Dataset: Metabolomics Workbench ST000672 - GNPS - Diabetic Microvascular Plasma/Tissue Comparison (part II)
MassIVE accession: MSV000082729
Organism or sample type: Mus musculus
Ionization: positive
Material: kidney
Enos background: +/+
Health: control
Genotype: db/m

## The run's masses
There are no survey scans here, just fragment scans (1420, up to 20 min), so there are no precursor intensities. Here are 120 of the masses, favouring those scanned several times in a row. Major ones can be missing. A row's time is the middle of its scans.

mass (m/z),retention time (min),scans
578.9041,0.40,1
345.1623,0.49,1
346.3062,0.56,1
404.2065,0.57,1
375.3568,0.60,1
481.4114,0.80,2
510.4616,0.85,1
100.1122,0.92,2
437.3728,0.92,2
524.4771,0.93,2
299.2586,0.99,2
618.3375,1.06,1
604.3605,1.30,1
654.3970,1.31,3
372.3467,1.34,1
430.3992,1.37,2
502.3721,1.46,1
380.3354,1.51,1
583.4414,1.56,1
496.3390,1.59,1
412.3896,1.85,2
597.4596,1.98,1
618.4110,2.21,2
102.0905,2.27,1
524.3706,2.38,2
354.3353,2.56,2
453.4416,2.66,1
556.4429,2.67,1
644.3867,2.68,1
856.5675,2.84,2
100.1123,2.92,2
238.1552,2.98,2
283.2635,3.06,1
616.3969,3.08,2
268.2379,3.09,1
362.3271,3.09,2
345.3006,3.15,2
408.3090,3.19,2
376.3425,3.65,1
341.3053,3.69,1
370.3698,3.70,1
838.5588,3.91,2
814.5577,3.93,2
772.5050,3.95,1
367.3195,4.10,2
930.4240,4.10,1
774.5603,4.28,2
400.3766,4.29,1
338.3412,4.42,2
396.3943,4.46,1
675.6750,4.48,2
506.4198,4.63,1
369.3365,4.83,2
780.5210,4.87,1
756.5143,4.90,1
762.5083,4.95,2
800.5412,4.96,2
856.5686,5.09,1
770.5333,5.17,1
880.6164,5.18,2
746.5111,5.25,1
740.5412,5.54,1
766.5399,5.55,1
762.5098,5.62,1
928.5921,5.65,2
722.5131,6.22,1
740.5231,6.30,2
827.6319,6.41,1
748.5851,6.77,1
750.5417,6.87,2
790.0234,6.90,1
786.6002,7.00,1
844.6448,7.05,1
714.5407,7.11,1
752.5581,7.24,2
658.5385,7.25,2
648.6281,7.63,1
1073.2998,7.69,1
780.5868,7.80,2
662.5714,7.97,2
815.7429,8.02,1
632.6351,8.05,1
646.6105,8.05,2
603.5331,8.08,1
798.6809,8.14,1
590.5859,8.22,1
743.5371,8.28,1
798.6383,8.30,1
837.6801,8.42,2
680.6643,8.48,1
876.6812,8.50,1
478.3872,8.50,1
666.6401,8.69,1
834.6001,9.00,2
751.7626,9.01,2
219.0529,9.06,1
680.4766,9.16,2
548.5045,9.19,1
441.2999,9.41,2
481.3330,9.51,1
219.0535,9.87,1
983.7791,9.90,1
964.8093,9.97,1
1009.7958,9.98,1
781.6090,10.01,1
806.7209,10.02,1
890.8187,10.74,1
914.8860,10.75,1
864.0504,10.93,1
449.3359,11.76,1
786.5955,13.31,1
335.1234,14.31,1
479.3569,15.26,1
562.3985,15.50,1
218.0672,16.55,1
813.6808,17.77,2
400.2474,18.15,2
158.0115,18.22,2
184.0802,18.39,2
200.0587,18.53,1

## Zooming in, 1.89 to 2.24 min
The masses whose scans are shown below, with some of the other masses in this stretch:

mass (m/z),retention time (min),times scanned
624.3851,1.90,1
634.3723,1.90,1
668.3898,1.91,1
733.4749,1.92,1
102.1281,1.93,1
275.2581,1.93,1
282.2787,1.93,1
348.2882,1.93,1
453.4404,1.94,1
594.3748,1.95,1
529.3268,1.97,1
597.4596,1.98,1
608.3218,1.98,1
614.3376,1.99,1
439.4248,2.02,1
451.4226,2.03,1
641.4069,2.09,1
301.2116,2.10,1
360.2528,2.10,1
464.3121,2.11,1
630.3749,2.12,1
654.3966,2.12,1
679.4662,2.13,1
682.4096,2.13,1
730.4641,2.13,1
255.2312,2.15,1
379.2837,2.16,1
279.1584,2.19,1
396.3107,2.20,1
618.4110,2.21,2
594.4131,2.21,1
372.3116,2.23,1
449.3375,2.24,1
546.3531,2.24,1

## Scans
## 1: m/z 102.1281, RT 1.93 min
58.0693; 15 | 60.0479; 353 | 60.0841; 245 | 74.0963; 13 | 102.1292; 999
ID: Best ion formula, uncertain: C6H16N+.

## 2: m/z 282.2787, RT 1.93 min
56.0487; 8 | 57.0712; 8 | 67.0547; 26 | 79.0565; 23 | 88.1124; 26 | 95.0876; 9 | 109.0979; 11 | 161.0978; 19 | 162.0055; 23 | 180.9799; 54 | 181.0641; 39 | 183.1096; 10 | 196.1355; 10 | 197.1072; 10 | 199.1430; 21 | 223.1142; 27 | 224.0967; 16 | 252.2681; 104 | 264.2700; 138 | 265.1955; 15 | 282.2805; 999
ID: C18H36NO+; most likely C18H35NO as [M+H]+. No structure assigned. (p = 0.82).
Assigned peaks: 56.0487 C3H6N+; 57.0712 C4H9+; 67.0547 C5H7+; 88.1124 C5H14N+; 252.2681 C17H34N+; 264.2700 C18H34N+; 282.2805 C18H36NO+ (precursor)

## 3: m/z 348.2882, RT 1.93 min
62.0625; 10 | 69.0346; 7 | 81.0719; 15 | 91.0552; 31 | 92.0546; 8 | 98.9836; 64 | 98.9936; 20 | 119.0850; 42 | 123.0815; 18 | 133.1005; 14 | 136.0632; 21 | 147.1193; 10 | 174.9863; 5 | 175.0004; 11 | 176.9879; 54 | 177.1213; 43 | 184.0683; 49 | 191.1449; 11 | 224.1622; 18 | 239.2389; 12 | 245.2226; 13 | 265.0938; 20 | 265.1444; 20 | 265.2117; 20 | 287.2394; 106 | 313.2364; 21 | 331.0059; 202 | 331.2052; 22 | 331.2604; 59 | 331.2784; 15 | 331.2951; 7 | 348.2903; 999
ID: Best ion formula, uncertain: C22H38NO2+.

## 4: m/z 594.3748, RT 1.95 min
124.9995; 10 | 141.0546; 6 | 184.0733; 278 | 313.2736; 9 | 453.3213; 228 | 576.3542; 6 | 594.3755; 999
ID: Probably PC 21:1;O, C29H56NO9P, as [M+H]+. (p = 0.72).
Assigned peaks: 453.3213 C26H45O6+; 594.3755 C29H57NO9P+ (precursor)

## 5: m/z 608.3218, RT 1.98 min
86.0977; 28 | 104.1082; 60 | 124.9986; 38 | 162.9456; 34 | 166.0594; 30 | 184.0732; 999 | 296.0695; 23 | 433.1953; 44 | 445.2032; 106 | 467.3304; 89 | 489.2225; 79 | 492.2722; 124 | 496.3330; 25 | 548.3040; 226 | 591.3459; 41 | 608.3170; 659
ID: Losses from the precursor: C2H4O2 to 548.3040. Low-mass fragments fit 104.1082 C5H14NO+.

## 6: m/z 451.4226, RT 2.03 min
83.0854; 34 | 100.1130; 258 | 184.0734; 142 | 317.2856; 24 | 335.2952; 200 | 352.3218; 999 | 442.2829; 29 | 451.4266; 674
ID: Low-mass fragments fit 100.1130 C6H14N+. Tentative formulas, best first: C28H55N2O2+ 0.31.

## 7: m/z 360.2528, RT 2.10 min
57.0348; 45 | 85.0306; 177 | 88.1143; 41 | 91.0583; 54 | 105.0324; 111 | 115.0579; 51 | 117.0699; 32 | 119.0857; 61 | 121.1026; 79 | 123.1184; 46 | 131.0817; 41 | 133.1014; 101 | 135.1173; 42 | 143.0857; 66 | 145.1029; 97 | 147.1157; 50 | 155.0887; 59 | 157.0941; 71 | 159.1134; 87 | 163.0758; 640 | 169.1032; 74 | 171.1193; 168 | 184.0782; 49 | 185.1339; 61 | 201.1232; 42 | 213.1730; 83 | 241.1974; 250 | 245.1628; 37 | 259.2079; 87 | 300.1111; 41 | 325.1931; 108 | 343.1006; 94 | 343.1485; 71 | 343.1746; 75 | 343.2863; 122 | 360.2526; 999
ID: Tentative formulas, best first: C22H34NO3+ 0.64. Top candidate: [M+H]+ of C22H33NO3. If C22H34NO3+: assigned product ions: 259.2079 C18H27O+, 241.1974 C18H25+, 185.1339 C14H17+, 163.0758 C10H11O2+, 143.0857 C11H11+, 135.1173 C10H15+, 133.1014 C10H13+, 123.1184 C9H15+, 121.1026 C9H13+, 119.0857 C9H11+, 117.0699 C9H9+, 57.0348 C3H5O+.

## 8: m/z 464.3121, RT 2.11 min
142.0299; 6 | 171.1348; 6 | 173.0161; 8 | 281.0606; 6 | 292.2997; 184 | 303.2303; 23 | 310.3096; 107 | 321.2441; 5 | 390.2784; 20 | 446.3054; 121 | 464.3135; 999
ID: [M+H]+ of LPE O-18:2, C23H46NO6P. (p = 0.95).
Assigned peaks: 292.2997 C20H38N+; 310.3096 C20H40NO+; 390.2784 C20H41NO4P+; 446.3054 C23H45NO5P+; 464.3135 C23H47NO6P+ (precursor)

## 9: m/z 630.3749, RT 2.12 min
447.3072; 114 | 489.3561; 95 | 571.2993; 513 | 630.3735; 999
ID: Losses from the precursor: C2H8NO4P to 489.3561. Tentative formulas, best first: C34H52N3O8+ 0.12.

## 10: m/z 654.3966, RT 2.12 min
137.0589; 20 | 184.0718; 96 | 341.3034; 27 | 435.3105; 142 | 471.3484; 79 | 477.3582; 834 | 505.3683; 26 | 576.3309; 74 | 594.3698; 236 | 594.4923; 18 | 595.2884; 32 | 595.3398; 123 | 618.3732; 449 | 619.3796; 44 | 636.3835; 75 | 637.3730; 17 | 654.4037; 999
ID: Best ion formula, uncertain: C36H57NNaO8+. (p = 0.54)

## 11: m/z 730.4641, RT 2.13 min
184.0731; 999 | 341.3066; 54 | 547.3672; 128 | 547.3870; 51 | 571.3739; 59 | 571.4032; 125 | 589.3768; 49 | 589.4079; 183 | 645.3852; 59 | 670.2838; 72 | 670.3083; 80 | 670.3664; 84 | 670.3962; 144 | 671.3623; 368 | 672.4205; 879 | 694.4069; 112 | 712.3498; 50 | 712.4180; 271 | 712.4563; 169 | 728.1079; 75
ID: Tentatively the lipid PS 32:3 (C38H68NO10P, [M+H]+).

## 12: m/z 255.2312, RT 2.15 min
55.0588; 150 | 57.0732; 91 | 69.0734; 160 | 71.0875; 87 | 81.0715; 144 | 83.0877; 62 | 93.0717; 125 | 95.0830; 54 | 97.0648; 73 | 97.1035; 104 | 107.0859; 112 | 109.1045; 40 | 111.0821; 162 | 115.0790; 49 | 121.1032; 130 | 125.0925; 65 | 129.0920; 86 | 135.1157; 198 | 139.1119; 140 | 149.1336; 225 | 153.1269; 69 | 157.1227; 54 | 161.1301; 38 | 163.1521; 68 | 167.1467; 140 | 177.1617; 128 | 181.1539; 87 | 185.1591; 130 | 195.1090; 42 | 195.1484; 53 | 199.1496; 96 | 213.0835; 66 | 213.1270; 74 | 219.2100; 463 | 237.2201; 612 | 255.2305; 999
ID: The ion is C16H31O2+. This scan alone may not settle the call.

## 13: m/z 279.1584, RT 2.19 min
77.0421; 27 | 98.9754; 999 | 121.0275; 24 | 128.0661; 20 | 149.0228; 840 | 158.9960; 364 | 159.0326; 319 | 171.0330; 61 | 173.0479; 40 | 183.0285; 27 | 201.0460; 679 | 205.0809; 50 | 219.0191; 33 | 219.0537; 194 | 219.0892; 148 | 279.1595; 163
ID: Probably not a sample metabolite as such: calcium adduct ion, CaC10H27N2O4+. (p = 0.73)

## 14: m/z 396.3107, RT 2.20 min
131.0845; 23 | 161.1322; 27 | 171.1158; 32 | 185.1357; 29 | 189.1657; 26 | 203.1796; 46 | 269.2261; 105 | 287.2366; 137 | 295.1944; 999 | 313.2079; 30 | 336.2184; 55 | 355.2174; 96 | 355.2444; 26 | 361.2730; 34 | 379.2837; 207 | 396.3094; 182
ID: The ion is C23H42NO4+. Some main peaks are unassigned, so the spectrum may be mixed.

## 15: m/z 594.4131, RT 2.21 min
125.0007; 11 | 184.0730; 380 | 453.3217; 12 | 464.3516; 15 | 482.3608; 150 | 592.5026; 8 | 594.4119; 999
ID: C30H61NO8P+; most likely C30H60NO8P as [M+H]+. No structure assigned. (p = 0.96). Class: Glycerophospholipids.
Assigned peaks: 482.3608 C24H53NO6P+; 594.4119 C30H61NO8P+ (precursor)

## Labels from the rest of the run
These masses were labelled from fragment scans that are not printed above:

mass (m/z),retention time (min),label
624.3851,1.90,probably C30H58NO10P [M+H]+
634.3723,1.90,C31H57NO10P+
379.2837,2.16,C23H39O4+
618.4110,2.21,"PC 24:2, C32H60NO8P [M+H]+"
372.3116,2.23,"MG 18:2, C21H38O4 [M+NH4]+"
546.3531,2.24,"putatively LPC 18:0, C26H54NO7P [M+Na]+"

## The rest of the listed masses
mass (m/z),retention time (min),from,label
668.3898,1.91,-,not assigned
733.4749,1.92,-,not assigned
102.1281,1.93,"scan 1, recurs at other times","tentatively C6H16N+ (perhaps background, or a peak's tail)"
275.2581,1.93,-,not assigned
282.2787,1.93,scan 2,probably C18H35NO [M+H]+
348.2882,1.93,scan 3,tentatively C22H38NO2+
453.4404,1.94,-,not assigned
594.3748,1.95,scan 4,"likely PC 21:1;O, C29H56NO9P [M+H]+"
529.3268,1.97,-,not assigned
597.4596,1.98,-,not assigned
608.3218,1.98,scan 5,not assigned
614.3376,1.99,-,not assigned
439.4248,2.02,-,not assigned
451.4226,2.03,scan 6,not assigned
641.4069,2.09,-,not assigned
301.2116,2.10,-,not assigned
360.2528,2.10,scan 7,not assigned
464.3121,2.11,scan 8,"LPE O-18:2, C23H46NO6P [M+H]+"
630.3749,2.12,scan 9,not assigned
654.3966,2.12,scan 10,tentatively C36H57NNaO8+
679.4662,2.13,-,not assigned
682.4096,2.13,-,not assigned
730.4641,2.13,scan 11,"tentatively PS 32:3, C38H68NO10P [M+H]+"
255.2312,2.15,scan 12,probably C16H31O2+
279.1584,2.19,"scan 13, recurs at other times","probably a calcium adduct ion (perhaps background, or a peak's tail)"
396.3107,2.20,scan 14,probably C23H42NO4+ (the spectrum may be mixed)
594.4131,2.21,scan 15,probably C30H60NO8P [M+H]+
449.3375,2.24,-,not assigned